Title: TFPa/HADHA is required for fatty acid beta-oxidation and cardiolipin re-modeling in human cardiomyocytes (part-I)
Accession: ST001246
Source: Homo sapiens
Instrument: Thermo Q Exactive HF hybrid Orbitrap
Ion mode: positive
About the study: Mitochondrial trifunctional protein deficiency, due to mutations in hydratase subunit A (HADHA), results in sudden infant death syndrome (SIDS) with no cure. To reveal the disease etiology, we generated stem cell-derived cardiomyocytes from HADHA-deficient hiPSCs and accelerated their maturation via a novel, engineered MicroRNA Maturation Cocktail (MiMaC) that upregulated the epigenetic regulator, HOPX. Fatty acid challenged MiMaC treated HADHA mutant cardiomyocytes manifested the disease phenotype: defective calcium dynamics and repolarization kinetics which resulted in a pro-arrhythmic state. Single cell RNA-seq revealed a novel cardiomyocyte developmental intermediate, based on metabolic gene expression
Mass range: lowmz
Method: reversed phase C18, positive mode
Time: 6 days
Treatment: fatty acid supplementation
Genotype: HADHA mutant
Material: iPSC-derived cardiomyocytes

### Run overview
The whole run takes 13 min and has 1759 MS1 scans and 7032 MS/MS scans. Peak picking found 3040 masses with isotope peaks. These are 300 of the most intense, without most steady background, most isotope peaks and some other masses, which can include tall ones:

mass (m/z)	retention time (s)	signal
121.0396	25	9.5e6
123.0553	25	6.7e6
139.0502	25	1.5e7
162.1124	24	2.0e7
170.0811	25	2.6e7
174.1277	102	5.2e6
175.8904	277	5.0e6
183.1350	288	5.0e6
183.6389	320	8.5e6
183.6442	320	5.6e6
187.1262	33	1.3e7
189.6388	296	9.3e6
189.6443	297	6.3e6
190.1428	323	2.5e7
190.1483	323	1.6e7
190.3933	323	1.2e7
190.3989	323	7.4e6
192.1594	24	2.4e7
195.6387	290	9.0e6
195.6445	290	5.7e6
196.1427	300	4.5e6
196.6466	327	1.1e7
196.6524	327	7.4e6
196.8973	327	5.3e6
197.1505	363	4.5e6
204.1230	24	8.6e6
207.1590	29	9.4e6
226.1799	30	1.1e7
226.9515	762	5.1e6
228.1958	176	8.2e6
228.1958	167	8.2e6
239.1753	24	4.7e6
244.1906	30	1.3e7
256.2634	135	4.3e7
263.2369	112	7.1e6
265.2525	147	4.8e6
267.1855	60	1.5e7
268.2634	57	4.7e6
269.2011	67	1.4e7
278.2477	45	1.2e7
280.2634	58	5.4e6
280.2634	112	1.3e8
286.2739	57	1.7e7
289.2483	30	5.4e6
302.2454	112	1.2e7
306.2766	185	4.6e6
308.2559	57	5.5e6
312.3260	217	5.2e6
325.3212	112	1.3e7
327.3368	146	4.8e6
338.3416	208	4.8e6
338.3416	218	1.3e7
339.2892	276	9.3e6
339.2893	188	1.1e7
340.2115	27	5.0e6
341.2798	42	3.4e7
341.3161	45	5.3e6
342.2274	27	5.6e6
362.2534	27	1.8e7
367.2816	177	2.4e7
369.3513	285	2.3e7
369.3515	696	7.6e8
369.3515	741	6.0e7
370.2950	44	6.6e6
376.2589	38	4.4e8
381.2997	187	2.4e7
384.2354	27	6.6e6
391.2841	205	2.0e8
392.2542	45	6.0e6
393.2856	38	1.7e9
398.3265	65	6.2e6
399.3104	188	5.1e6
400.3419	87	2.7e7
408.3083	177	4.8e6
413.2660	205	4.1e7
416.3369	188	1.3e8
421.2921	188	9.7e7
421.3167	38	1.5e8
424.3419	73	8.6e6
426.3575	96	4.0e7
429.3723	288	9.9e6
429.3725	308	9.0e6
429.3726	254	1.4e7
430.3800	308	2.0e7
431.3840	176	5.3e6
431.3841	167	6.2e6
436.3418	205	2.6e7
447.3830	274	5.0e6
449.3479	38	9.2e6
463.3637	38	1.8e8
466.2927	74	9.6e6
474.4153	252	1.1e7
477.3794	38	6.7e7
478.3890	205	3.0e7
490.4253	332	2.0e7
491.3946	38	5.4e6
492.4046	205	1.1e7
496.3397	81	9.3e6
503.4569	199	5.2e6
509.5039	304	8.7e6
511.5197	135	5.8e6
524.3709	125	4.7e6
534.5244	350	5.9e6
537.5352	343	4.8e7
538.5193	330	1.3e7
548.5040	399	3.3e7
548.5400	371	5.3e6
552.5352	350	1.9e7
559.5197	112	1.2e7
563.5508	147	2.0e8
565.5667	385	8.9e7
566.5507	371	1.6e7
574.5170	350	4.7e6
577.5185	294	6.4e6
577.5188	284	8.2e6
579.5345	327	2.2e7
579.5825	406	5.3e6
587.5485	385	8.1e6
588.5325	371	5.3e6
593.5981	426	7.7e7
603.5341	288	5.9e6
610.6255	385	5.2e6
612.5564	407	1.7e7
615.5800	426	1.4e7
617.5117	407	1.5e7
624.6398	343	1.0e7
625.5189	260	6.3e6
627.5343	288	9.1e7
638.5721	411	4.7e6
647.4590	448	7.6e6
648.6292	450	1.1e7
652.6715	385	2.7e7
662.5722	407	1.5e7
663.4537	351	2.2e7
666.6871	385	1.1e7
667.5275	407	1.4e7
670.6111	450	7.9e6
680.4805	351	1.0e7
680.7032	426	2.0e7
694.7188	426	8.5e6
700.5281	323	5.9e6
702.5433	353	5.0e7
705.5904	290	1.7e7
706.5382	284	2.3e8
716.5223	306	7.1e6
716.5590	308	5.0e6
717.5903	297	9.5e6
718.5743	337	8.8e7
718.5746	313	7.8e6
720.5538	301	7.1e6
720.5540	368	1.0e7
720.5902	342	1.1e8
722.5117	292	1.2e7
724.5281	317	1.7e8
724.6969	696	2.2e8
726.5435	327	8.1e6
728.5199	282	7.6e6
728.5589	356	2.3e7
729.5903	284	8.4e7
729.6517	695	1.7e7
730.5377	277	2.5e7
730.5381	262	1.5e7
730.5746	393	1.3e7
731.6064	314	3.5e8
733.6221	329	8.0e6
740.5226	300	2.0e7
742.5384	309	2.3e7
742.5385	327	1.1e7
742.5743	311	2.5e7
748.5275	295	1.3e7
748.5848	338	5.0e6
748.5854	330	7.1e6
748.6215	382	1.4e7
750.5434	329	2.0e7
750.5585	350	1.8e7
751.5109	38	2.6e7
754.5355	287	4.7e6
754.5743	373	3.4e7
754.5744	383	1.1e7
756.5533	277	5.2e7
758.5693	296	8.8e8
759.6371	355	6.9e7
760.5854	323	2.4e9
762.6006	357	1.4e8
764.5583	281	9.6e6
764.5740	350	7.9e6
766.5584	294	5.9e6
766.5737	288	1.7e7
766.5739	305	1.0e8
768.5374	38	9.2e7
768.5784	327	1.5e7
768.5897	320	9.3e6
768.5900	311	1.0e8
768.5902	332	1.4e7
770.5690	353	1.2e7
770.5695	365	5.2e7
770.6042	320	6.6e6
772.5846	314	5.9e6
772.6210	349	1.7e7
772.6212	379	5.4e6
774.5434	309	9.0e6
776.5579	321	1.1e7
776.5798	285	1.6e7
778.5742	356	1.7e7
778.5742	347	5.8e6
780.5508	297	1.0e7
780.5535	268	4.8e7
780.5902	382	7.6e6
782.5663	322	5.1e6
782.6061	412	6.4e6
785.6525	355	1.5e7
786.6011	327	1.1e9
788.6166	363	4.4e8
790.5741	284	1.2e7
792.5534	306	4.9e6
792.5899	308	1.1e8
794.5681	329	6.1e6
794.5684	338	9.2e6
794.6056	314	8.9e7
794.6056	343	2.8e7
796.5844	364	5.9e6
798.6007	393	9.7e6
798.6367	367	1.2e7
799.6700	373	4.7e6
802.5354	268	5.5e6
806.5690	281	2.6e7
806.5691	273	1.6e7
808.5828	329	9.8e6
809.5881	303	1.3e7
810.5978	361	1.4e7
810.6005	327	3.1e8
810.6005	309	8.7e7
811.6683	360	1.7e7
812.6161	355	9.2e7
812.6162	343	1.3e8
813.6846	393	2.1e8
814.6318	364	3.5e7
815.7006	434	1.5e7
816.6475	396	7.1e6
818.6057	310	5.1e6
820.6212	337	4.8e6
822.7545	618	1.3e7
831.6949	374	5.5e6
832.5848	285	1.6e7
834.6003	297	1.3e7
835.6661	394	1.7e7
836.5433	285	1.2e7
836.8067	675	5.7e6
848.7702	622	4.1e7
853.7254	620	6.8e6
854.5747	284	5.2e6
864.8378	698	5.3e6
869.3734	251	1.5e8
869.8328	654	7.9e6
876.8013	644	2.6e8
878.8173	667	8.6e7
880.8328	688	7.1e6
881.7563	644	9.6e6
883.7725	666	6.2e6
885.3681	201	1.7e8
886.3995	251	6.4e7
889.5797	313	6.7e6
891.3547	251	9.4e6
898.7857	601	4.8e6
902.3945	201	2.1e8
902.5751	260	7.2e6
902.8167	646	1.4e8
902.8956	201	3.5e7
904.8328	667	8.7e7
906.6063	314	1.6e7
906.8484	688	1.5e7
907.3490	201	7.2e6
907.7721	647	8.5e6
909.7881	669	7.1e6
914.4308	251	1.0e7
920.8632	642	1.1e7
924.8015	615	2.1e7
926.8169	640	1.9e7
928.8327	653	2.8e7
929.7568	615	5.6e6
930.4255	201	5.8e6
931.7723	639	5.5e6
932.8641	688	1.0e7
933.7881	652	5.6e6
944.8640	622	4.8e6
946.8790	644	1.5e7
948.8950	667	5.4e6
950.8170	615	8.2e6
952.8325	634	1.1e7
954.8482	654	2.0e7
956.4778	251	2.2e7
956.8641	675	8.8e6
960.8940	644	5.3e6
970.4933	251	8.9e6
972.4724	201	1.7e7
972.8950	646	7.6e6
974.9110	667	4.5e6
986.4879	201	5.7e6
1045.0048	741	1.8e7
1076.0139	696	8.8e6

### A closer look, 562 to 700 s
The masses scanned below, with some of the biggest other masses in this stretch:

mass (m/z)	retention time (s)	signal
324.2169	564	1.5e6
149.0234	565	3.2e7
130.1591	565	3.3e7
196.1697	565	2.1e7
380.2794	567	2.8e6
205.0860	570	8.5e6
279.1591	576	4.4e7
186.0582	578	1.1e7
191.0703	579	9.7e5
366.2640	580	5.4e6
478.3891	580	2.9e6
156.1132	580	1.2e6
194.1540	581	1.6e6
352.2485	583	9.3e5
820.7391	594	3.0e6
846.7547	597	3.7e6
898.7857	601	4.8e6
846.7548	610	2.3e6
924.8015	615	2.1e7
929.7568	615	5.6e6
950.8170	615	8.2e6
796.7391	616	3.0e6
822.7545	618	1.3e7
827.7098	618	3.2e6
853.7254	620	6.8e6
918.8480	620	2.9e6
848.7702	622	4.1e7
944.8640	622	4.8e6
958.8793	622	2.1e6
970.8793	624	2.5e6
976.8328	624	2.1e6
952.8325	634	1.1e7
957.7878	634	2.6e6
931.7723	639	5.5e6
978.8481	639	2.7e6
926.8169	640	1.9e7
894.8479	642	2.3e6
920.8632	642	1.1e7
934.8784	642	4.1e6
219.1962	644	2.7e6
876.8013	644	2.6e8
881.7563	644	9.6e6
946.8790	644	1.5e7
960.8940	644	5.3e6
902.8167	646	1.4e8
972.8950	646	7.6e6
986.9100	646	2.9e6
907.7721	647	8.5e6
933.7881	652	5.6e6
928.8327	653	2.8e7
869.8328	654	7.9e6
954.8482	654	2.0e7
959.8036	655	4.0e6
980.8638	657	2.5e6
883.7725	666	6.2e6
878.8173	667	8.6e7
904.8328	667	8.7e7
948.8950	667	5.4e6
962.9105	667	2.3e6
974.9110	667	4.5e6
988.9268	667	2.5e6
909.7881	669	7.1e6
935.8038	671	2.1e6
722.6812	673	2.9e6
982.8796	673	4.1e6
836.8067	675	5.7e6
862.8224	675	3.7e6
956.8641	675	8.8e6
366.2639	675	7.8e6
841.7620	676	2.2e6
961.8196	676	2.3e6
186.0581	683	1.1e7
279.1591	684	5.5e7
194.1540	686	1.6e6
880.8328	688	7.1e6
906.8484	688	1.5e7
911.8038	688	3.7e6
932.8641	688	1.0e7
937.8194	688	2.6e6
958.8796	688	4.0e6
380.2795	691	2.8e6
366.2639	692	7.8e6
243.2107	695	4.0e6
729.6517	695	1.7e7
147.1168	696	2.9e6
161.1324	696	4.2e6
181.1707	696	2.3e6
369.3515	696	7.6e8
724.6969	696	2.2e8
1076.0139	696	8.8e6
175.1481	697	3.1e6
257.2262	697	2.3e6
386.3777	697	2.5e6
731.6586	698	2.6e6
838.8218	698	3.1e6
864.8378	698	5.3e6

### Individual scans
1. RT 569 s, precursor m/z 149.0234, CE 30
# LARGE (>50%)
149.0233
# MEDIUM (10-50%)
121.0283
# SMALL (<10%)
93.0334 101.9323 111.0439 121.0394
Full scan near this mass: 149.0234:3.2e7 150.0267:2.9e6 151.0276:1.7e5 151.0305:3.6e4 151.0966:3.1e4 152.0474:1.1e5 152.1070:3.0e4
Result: Ion formula C8H5O3+; adduct and structure open.
Peak assignments:
  m/z 149.0233 C8H5O3+ precursor
  m/z 121.0283 C7H5O2+ (CO lost)
  m/z 93.0334 C6H5O+ (C2O2 lost)

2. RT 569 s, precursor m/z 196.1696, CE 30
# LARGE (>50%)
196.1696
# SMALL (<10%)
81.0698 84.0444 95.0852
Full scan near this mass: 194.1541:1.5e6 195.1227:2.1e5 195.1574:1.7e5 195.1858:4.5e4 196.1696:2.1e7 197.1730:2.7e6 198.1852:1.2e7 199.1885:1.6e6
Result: Ion formula C12H22NO+; adduct and structure open.
Peak assignments:
  m/z 196.1696 C12H22NO+ precursor
  m/z 95.0852 C7H11+
  m/z 84.0444 C4H6NO+
  m/z 81.0698 C6H9+

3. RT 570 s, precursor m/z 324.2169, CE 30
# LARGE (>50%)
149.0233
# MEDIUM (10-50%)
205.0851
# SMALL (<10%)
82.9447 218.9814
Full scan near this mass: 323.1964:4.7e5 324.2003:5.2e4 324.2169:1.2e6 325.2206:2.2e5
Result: Ion formula C18H30NO4+; adduct and structure open.
Structure candidates for C18H26O4 [M+NH4]+, most likely first:
  Dipentyl phthalate, CCCCCOC(=O)c1ccccc1C(=O)OCCCCC (0.10)
  not listed (0.90)
Peak assignments:
  m/z 149.0233 C8H5O3+

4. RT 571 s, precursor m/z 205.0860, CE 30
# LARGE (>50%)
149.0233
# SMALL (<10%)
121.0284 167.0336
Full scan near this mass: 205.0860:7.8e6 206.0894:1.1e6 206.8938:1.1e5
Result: Ion formula C12H13O3+; adduct and structure open.
Peak assignments:
  m/z 149.0233 C8H5O3+ (C4H8 lost)

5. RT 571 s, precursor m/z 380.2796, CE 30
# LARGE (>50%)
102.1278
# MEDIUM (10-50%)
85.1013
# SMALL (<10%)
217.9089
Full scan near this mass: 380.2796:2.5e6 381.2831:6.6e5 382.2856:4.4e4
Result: Ion formula C22H38NO4+; adduct and structure open.
Peak assignments:
  m/z 102.1278 C6H16N+
  m/z 85.1013 C6H13+

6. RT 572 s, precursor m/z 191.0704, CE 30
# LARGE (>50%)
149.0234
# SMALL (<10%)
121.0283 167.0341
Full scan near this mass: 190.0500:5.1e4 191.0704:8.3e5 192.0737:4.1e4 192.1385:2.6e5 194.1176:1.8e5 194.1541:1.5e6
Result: Ion formula C11H11O3+; adduct and structure open.
Structure candidates for C11H12O4 [M+H-H2O]+, most likely first:
  2-propoxycarbonylbenzoic acid, CCCOC(=O)c1ccccc1C(=O)O (0.40)
  not listed (0.60)
Peak assignments:
  m/z 149.0234 C8H5O3+ (C3H6 lost)

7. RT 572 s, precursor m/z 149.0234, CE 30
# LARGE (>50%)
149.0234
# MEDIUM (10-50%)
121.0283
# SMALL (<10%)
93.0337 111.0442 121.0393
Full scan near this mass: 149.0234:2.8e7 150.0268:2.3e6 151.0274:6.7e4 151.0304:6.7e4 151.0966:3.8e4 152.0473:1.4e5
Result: Ion formula C8H5O3+; adduct and structure open.
Peak assignments:
  m/z 149.0234 C8H5O3+ precursor
  m/z 121.0283 C7H5O2+ (CO lost)
  m/z 93.0337 C6H5O+ (C2O2 lost)

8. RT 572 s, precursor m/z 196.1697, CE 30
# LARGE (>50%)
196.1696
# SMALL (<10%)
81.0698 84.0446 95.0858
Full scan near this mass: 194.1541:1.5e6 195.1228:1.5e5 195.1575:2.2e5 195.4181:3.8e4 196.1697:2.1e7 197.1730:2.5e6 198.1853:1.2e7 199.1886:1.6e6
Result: Ion formula C12H22NO+; adduct and structure open.
Peak assignments:
  m/z 196.1696 C12H22NO+ precursor
  m/z 95.0858 C7H11+
  m/z 84.0446 C4H6NO+
  m/z 81.0698 C6H9+

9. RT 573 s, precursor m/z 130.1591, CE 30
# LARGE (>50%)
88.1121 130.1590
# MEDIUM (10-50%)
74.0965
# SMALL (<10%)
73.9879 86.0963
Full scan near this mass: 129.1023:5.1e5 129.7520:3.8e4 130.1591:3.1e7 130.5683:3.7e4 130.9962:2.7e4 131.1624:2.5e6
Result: Ion formula C8H20N+; adduct and structure open.
Peak assignments:
  m/z 130.1590 C8H20N+ precursor
  m/z 88.1121 C5H14N+ (C3H6 lost)
  m/z 74.0965 C4H12N+ (C4H8 lost)

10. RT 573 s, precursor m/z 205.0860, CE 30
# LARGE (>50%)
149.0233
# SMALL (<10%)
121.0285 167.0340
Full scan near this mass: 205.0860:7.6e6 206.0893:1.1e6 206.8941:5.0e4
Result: Ion formula C12H13O3+; adduct and structure open.
Peak assignments:
  m/z 149.0233 C8H5O3+ (C4H8 lost)

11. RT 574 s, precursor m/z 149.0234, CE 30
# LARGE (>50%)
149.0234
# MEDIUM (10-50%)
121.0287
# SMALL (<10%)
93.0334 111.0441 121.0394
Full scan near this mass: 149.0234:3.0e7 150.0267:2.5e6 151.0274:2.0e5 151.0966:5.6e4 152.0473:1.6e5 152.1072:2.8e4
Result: Ion formula C8H5O3+; adduct and structure open.
Peak assignments:
  m/z 149.0234 C8H5O3+ precursor
  m/z 121.0287 C7H5O2+ (CO lost)
  m/z 93.0334 C6H5O+ (C2O2 lost)

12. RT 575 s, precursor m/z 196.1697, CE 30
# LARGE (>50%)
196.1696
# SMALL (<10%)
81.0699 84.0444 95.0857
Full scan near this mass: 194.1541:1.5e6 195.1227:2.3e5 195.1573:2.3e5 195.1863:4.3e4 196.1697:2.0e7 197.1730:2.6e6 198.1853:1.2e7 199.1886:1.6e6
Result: Ion formula C12H22NO+; adduct and structure open.
Peak assignments:
  m/z 196.1696 C12H22NO+ precursor
  m/z 95.0857 C7H11+
  m/z 84.0444 C4H6NO+
  m/z 81.0699 C6H9+

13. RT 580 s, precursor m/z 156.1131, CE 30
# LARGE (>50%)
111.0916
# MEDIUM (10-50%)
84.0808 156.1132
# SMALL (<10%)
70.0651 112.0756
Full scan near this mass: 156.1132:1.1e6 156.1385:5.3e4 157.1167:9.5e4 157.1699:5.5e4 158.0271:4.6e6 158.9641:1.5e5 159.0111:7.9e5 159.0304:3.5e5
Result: C7H14N3O+; most likely C7H13N3O as [M+H]+. No structure assigned. Likely class: Carboxylic acids and derivatives.
Peak assignments:
  m/z 156.1132 C7H14N3O+ precursor
  m/z 112.0756 C6H10NO+ (CH4N2 lost)
  m/z 111.0916 C6H11N2+ (CH3NO lost)
  m/z 84.0808 C5H10N+ (C2H4N2O lost)

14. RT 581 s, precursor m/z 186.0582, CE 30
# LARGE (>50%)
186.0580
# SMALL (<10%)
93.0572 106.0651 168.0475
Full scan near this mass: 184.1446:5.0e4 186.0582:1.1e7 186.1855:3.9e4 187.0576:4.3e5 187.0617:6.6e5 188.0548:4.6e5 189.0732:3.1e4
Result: Best ion formula, uncertain: C8H12NO2S+. The call may need more than this one scan.
Peak assignments:
  m/z 186.0580 C8H12NO2S+ precursor
  m/z 168.0475 C8H10NOS+ (H2O lost)
  m/z 106.0651 C7H8N+ (CH4O2S lost)
  m/z 93.0572 C6H7N+•

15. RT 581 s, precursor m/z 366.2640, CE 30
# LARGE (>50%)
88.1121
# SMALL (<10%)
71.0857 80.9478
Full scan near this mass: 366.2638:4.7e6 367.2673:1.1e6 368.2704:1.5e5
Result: Best ion formula, uncertain: C21H36NO4+.
Peak assignments:
  m/z 88.1121 C5H14N+
  m/z 71.0857 C5H11+

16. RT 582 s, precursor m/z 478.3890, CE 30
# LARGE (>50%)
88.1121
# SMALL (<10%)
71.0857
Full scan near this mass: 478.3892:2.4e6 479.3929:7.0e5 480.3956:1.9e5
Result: Best ion formula, uncertain: C29H52NO4+.
Peak assignments:
  m/z 88.1121 C5H14N+

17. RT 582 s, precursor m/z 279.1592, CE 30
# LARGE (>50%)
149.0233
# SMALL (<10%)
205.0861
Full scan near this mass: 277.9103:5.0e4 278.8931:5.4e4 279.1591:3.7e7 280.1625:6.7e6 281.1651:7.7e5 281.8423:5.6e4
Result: [M+H]+ of C16H22O4; a weak lead is Dibutyl phthalate, CCCCOC(=O)c1ccccc1C(=O)OCCCC or something close to it.
Structure candidates for C16H22O4 [M+H]+, most likely first:
  Dibutyl phthalate, CCCCOC(=O)c1ccccc1C(=O)OCCCC (0.44)
  Diisobutyl phthalate, CC(C)COC(=O)c1ccccc1C(=O)OCC(C)C (0.06)
  Octyl hydrogen phthalate, CCCCCCCCOC(=O)c1ccccc1C(=O)O (0.05)
  not listed (0.45)
Peak assignments:
  m/z 149.0233 C8H5O3+

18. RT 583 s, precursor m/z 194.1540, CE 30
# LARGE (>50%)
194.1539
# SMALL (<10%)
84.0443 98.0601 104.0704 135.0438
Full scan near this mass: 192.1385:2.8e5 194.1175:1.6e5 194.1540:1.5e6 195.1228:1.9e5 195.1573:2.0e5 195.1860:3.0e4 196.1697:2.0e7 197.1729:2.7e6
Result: Best ion formula, uncertain: C12H20NO+. The call may need more than this one scan.

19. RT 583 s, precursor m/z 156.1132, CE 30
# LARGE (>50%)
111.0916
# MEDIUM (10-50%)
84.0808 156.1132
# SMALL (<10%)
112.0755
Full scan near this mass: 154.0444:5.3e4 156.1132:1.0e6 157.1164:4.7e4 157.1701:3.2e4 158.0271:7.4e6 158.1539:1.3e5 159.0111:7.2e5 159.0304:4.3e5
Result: C7H14N3O+; most likely C7H13N3O as [M+H]+. No structure assigned.
Peak assignments:
  m/z 156.1132 C7H14N3O+ precursor
  m/z 112.0755 C6H10NO+ (CH4N2 lost)
  m/z 111.0916 C6H11N2+ (CH3NO lost)
  m/z 84.0808 C5H10N+ (C2H4N2O lost)

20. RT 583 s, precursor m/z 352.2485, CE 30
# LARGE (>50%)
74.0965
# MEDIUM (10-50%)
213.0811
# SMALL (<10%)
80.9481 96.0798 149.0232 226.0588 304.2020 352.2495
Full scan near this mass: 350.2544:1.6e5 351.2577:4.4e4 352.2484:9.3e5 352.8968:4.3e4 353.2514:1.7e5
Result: Best ion formula, uncertain: C20H34NO4+.
Peak assignments:
  m/z 352.2495 C20H34NO4+ precursor
  m/z 74.0965 C4H12N+

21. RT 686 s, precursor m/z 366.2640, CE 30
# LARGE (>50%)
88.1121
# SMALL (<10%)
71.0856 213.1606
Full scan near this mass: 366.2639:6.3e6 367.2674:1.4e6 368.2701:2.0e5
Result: Best ion formula, uncertain: C21H36NO4+.
Peak assignments:
  m/z 88.1121 C5H14N+
  m/z 71.0856 C5H11+

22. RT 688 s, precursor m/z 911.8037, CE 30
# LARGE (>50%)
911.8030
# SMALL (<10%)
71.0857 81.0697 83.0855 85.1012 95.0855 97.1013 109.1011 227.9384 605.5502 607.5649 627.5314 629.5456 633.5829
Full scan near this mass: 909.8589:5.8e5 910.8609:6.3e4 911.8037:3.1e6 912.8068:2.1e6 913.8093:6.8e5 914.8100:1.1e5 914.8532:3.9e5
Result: C57H108NaO6+; most likely C57H108O6 as [M+Na]+. No structure assigned.
Peak assignments:
  m/z 911.8030 C57H108NaO6+ precursor
  m/z 633.5829 C41H77O4+
  m/z 627.5314 C39H72NaO4+
  m/z 605.5502 C39H73O4+
  m/z 109.1011 C8H13+
  m/z 97.1013 C7H13+
  m/z 95.0855 C7H11+
  m/z 85.1012 C6H13+
  m/z 83.0855 C6H11+
  m/z 81.0697 C6H9+
  m/z 71.0857 C5H11+

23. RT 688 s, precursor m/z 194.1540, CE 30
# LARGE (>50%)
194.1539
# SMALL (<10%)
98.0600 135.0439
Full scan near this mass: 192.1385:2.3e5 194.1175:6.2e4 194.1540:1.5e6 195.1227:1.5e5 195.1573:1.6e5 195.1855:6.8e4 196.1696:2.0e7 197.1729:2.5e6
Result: Best ion formula, uncertain: C12H20NO+.

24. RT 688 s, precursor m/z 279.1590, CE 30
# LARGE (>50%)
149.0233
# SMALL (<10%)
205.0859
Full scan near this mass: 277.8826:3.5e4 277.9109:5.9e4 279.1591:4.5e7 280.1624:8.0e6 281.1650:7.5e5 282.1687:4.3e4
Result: [M+H]+ of C16H22O4; a weak lead is Dibutyl phthalate, CCCCOC(=O)c1ccccc1C(=O)OCCCC or something close to it.
Structure candidates for C16H22O4 [M+H]+, most likely first:
  Dibutyl phthalate, CCCCOC(=O)c1ccccc1C(=O)OCCCC (0.44)
  Diisobutyl phthalate, CC(C)COC(=O)c1ccccc1C(=O)OCC(C)C (0.06)
  Octyl hydrogen phthalate, CCCCCCCCOC(=O)c1ccccc1C(=O)O (0.05)
  not listed (0.45)
Peak assignments:
  m/z 149.0233 C8H5O3+

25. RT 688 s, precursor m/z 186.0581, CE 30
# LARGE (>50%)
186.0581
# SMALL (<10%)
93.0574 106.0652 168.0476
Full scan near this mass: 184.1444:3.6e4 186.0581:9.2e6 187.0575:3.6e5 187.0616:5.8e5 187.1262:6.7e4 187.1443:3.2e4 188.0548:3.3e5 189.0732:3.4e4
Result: Best ion formula, uncertain: C8H12NO2S+. The call may need more than this one scan.
Peak assignments:
  m/z 186.0581 C8H12NO2S+ precursor
  m/z 168.0476 C8H10NOS+ (H2O lost)
  m/z 106.0652 C7H8N+ (CH4O2S lost)
  m/z 93.0574 C6H7N+•

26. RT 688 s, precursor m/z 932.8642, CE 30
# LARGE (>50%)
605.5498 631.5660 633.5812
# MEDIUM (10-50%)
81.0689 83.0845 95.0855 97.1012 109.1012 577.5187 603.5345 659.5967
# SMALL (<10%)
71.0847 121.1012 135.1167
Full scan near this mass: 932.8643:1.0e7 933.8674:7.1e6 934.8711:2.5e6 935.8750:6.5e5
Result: Level 3: TG 56:2 | C59H110O6 | [M+NH4]+.
Peak assignments:
  m/z 659.5967 C43H79O4+
  m/z 633.5812 C41H77O4+
  m/z 631.5660 C41H75O4+
  m/z 605.5498 C39H73O4+
  m/z 603.5345 C39H71O4+
  m/z 577.5187 C37H69O4+
  m/z 135.1167 C10H15+
  m/z 121.1012 C9H13+
  m/z 109.1012 C8H13+
  m/z 97.1012 C7H13+
  m/z 95.0855 C7H11+
  m/z 81.0689 C6H9+
  m/z 71.0847 C5H11+

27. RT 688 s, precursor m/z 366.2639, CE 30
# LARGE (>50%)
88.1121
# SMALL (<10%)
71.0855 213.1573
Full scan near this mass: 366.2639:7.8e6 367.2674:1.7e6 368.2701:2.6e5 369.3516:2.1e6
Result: Best ion formula, uncertain: C21H36NO4+.
Peak assignments:
  m/z 88.1121 C5H14N+
  m/z 71.0855 C5H11+

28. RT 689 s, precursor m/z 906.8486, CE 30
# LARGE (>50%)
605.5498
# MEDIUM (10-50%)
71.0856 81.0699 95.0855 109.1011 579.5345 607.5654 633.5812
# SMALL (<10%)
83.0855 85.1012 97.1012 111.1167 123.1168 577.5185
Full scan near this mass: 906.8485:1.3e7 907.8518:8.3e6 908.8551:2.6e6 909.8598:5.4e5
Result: Comes out with scan 22, and the two masses fit one molecule, C57H108O6, as [M+Na]+ there and [M+NH4]+ here. Level 3: TG 54:1 | C57H108O6 | [M+NH4]+.
Peak assignments:
  m/z 633.5812 C41H77O4+
  m/z 607.5654 C39H75O4+
  m/z 605.5498 C39H73O4+
  m/z 579.5345 C37H71O4+
  m/z 577.5185 C37H69O4+
  m/z 123.1168 C9H15+
  m/z 111.1167 C8H15+
  m/z 109.1011 C8H13+
  m/z 97.1012 C7H13+
  m/z 95.0855 C7H11+
  m/z 85.1012 C6H13+
  m/z 83.0855 C6H11+
  m/z 81.0699 C6H9+
  m/z 71.0856 C5H11+

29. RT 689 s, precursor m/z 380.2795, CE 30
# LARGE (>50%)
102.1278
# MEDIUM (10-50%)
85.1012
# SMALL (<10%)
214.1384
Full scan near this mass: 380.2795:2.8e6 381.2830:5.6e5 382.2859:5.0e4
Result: Best ion formula, uncertain: C22H38NO4+.
Peak assignments:
  m/z 102.1278 C6H16N+
  m/z 85.1012 C6H13+

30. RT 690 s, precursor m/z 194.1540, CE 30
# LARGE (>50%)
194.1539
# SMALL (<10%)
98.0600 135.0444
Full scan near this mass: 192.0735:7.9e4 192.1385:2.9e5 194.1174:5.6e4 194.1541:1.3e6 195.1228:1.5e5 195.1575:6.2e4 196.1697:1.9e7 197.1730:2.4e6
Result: Best ion formula, uncertain: C12H20NO+. This scan alone may not settle the call.

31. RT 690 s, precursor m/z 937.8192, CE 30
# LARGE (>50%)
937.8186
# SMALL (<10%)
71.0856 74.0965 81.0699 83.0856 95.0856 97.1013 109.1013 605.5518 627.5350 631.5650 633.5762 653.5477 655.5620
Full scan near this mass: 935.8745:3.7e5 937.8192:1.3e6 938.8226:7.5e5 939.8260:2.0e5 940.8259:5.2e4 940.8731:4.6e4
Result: Elutes with scan 26, and together they fit one molecule, C59H110O6, as [M+NH4]+ there and [M+Na]+ here. That would make the ion C59H110NaO6+.
Peak assignments:
  m/z 937.8186 C59H110NaO6+ precursor
  m/z 655.5620 C41H76NaO4+
  m/z 653.5477 C41H74NaO4+
  m/z 627.5350 C41H71O4+
  m/z 605.5518 C39H73O4+
  m/z 109.1013 C8H13+
  m/z 97.1013 C7H13+
  m/z 95.0856 C7H11+
  m/z 83.0856 C6H11+
  m/z 81.0699 C6H9+
  m/z 71.0856 C5H11+

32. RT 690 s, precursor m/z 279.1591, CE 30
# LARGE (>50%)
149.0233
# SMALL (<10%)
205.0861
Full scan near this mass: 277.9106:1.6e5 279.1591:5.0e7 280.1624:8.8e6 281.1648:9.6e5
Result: [M+H]+ of C16H22O4; a weak lead is Dibutyl phthalate, CCCCOC(=O)c1ccccc1C(=O)OCCCC or something close to it. Likely class: Benzene and substituted derivatives.
Structure candidates for C16H22O4 [M+H]+, most likely first:
  Dibutyl phthalate, CCCCOC(=O)c1ccccc1C(=O)OCCCC (0.44)
  Diisobutyl phthalate, CC(C)COC(=O)c1ccccc1C(=O)OCC(C)C (0.05)
  Octyl hydrogen phthalate, CCCCCCCCOC(=O)c1ccccc1C(=O)O (0.05)
  not listed (0.46)
Peak assignments:
  m/z 149.0233 C8H5O3+

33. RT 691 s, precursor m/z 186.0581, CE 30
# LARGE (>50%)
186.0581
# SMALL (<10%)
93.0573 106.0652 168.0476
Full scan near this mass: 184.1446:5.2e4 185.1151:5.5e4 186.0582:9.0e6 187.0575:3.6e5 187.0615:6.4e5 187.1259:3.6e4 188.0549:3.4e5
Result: Best ion formula, uncertain: C8H12NO2S+. The call may need more than this one scan.
Peak assignments:
  m/z 186.0581 C8H12NO2S+ precursor
  m/z 168.0476 C8H10NOS+ (H2O lost)
  m/z 106.0652 C7H8N+ (CH4O2S lost)
  m/z 93.0573 C6H7N+•

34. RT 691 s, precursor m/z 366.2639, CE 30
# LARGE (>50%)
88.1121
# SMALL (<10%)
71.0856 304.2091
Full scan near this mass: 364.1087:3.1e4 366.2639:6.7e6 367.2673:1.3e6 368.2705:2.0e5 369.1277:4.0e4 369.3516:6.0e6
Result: Best ion formula, uncertain: C21H36NO4+.
Peak assignments:
  m/z 88.1121 C5H14N+
  m/z 71.0856 C5H11+

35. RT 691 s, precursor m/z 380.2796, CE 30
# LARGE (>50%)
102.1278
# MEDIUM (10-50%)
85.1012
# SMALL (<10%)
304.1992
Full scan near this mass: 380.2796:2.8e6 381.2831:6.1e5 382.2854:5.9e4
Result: Best ion formula, uncertain: C22H38NO4+.
Peak assignments:
  m/z 102.1278 C6H16N+
  m/z 85.1012 C6H13+

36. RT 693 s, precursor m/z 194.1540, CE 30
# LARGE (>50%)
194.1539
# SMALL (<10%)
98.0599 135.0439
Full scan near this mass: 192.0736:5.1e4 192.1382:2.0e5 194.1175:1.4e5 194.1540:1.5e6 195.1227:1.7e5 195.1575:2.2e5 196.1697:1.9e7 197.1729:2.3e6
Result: Best ion formula, uncertain: C12H20NO+.

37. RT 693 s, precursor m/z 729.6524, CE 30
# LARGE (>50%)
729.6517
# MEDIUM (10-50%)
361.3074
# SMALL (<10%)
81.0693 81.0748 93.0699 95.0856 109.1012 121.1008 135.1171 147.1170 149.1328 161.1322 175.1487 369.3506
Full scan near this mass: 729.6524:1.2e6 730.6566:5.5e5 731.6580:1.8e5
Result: Tentatively the lipid CE 22:1 (C49H86O2, [M+Na]+).
Peak assignments:
  m/z 729.6517 C49H86NaO2+ precursor
  m/z 369.3506 C27H45+
  m/z 361.3074 C22H42NaO2+
  m/z 175.1487 C13H19+
  m/z 161.1322 C12H17+
  m/z 147.1170 C11H15+
  m/z 135.1171 C10H15+
  m/z 109.1012 C8H13+
  m/z 95.0856 C7H11+
  m/z 81.0693 C6H9+

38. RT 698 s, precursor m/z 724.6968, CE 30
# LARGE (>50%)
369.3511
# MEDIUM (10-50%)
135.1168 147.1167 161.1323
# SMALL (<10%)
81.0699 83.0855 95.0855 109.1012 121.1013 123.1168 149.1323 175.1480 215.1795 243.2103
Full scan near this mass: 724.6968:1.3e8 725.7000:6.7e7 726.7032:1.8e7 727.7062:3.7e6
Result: Elutes with scan 37, and together they fit one molecule, C49H86O2, as [M+Na]+ there and [M+NH4]+ here. CE 22:1, C49H86O2, [M+NH4]+; cholesteryl ester by its class-specific fragments.
Peak assignments:
  m/z 369.3511 C27H45+
  m/z 243.2103 C18H27+
  m/z 215.1795 C16H23+
  m/z 175.1480 C13H19+
  m/z 161.1323 C12H17+
  m/z 149.1323 C11H17+
  m/z 147.1167 C11H15+
  m/z 135.1168 C10H15+
  m/z 123.1168 C9H15+
  m/z 121.1013 C9H13+
  m/z 109.1012 C8H13+
  m/z 95.0855 C7H11+
  m/z 83.0855 C6H11+
  m/z 81.0699 C6H9+

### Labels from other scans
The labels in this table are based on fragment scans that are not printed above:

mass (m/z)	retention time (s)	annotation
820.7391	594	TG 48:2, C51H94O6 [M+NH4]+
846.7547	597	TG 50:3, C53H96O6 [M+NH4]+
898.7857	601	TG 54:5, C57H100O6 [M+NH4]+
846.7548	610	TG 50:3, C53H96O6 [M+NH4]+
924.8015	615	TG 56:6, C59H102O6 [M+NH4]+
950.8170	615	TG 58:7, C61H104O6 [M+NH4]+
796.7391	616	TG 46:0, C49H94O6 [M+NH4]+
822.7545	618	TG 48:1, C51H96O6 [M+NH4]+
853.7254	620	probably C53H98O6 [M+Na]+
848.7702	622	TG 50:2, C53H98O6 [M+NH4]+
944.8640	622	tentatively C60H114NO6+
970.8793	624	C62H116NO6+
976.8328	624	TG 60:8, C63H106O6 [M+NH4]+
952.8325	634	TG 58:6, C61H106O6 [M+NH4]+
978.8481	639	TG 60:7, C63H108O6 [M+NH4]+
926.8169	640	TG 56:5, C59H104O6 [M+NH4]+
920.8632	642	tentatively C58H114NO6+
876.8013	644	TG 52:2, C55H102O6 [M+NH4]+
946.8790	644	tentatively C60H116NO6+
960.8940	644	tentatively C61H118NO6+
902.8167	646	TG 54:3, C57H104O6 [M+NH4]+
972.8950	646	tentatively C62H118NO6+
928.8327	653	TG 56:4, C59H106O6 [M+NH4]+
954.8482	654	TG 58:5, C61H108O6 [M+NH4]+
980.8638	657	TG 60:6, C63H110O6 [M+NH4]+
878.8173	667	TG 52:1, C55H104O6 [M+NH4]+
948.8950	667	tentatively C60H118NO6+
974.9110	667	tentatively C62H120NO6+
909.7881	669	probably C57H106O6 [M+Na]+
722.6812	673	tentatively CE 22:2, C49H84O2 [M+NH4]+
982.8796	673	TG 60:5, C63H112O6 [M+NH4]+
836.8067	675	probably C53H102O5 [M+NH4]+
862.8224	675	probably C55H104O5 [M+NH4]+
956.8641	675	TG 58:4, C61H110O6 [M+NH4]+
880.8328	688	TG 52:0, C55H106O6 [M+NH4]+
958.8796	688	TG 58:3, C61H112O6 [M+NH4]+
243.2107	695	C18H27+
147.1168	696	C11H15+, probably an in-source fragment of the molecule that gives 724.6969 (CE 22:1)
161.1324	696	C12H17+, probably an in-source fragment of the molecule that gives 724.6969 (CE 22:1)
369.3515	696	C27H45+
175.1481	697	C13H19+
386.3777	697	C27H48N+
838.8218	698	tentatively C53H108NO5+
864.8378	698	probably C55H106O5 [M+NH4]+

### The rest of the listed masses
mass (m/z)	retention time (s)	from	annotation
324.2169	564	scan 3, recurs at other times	C18H30NO4+ (perhaps background, or a peak's tail)
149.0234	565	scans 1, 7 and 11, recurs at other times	C8H5O3+ (perhaps background, or a peak's tail)
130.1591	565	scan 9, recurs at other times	C8H20N+ (perhaps background, or a peak's tail)
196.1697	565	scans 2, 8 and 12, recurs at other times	C12H22NO+ (perhaps background, or a peak's tail)
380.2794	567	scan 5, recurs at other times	C22H38NO4+ (perhaps background, or a peak's tail)
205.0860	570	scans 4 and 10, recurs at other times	C12H13O3+ (perhaps background, or a peak's tail)
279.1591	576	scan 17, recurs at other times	tentatively Dibutyl phthalate or an isomer, C16H22O4 [M+H]+, usually a lab contaminant (perhaps background, or a peak's tail)
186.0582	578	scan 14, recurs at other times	tentatively C8H12NO2S+ (perhaps background, or a peak's tail)
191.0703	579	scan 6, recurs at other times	C11H11O3+ (perhaps background, or a peak's tail)
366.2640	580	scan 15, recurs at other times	tentatively C21H36NO4+ (perhaps background, or a peak's tail)
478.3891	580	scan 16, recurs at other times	tentatively C29H52NO4+ (perhaps background, or a peak's tail)
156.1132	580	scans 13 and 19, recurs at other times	probably C7H13N3O [M+H]+ (perhaps background, or a peak's tail)
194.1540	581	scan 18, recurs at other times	tentatively C12H20NO+ (perhaps background, or a peak's tail)
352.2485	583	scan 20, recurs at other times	tentatively C20H34NO4+ (perhaps background, or a peak's tail)
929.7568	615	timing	probably [M+Na]+ of the molecule that gives 924.8015 (TG 56:6)
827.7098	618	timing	probably [M+Na]+ of the molecule that gives 822.7545 (TG 48:1)
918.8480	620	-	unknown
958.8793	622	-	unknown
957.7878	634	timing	probably [M+Na]+ of the molecule that gives 952.8325 (TG 58:6)
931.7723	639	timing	probably [M+Na]+ of the molecule that gives 926.8169 (TG 56:5)
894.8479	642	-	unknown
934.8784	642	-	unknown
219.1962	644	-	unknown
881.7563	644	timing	probably [M+Na]+ of the molecule that gives 876.8013 (TG 52:2)
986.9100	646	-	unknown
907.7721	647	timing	probably [M+Na]+ of the molecule that gives 902.8167 (TG 54:3)
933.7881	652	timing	probably [M+Na]+ of the molecule that gives 928.8327 (TG 56:4)
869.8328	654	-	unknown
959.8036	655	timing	probably [M+Na]+ of the molecule that gives 954.8482 (TG 58:5)
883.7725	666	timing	probably [M+Na]+ of the molecule that gives 878.8173 (TG 52:1)
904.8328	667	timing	probably [M+NH4]+ of the molecule that gives 909.7881 (C57H106O6)
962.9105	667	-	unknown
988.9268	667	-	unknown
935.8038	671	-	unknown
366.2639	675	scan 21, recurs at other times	tentatively C21H36NO4+ (perhaps background, or a peak's tail)
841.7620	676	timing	probably [M+Na]+ of the molecule that gives 836.8067 (C53H102O5)
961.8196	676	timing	probably [M+Na]+ of the molecule that gives 956.8641 (TG 58:4)
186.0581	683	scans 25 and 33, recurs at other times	tentatively C8H12NO2S+ (perhaps background, or a peak's tail)
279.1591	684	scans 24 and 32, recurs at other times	tentatively Dibutyl phthalate or an isomer, C16H22O4 [M+H]+, usually a lab contaminant (perhaps background, or a peak's tail)
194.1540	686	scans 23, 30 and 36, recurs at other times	tentatively C12H20NO+ (perhaps background, or a peak's tail)
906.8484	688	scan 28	TG 54:1, C57H108O6 [M+NH4]+
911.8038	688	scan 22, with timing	probably [M+Na]+ of the molecule that gives 906.8484 (TG 54:1)
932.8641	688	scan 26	TG 56:2, C59H110O6 [M+NH4]+
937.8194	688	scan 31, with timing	probably [M+Na]+ of the molecule that gives 932.8641 (TG 56:2)
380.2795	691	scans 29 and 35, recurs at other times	tentatively C22H38NO4+ (perhaps background, or a peak's tail)
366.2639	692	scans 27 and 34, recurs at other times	tentatively C21H36NO4+ (perhaps background, or a peak's tail)
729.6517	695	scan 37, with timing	probably [M+Na]+ of the molecule that gives 724.6969 (CE 22:1)
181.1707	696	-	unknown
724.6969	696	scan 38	CE 22:1, C49H86O2 [M+NH4]+
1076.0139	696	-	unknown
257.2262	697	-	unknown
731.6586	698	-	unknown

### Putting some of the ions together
- At 615 s, 2 masses probably come from one molecule, TG 56:6 (C59H102O6): 924.8015 [M+NH4]+ and 929.7568 [M+Na]+.
- At 618 s, 2 masses probably come from one molecule, TG 48:1 (C51H96O6): 822.7545 [M+NH4]+ and 827.7098 [M+Na]+.
- At 634 s, 2 masses probably come from one molecule, TG 58:6 (C61H106O6): 952.8325 [M+NH4]+ and 957.7878 [M+Na]+.
- At 640 s, 2 masses probably come from one molecule, TG 56:5 (C59H104O6): 926.8169 [M+NH4]+ and 931.7723 [M+Na]+.
- At 644 s, 2 masses probably come from one molecule, TG 52:2 (C55H102O6): 876.8013 [M+NH4]+ and 881.7563 [M+Na]+.
- At 646 s, 2 masses probably come from one molecule, TG 54:3 (C57H104O6): 902.8167 [M+NH4]+ and 907.7721 [M+Na]+.
- At 653 s, 2 masses probably come from one molecule, TG 56:4 (C59H106O6): 928.8327 [M+NH4]+ and 933.7881 [M+Na]+.
- At 654 s, 2 masses probably come from one molecule, TG 58:5 (C61H108O6): 954.8482 [M+NH4]+ and 959.8036 [M+Na]+.
- At 667 s, 2 masses probably come from one molecule, TG 52:1 (C55H104O6): 878.8173 [M+NH4]+ and 883.7725 [M+Na]+.
- At 669 s, 2 masses probably come from one molecule, C57H106O6: 909.7881 [M+Na]+ and 904.8328 [M+NH4]+.
- At 675 s, 2 masses probably come from one molecule, TG 58:4 (C61H110O6): 956.8641 [M+NH4]+ and 961.8196 [M+Na]+.
- At 675 s, 2 masses probably come from one molecule, C53H102O5: 836.8067 [M+NH4]+ and 841.7620 [M+Na]+.
- At 688 s, 2 masses probably come from one molecule, TG 54:1 (C57H108O6): 906.8484 [M+NH4]+ and 911.8038 [M+Na]+.
- At 688 s, 2 masses probably come from one molecule, TG 56:2 (C59H110O6): 932.8641 [M+NH4]+ and 937.8194 [M+Na]+.
- At 696 s, 4 masses probably come from one molecule, CE 22:1 (C49H86O2): 724.6969 [M+NH4]+, 729.6517 [M+Na]+, 147.1168 fragment and 161.1324 fragment.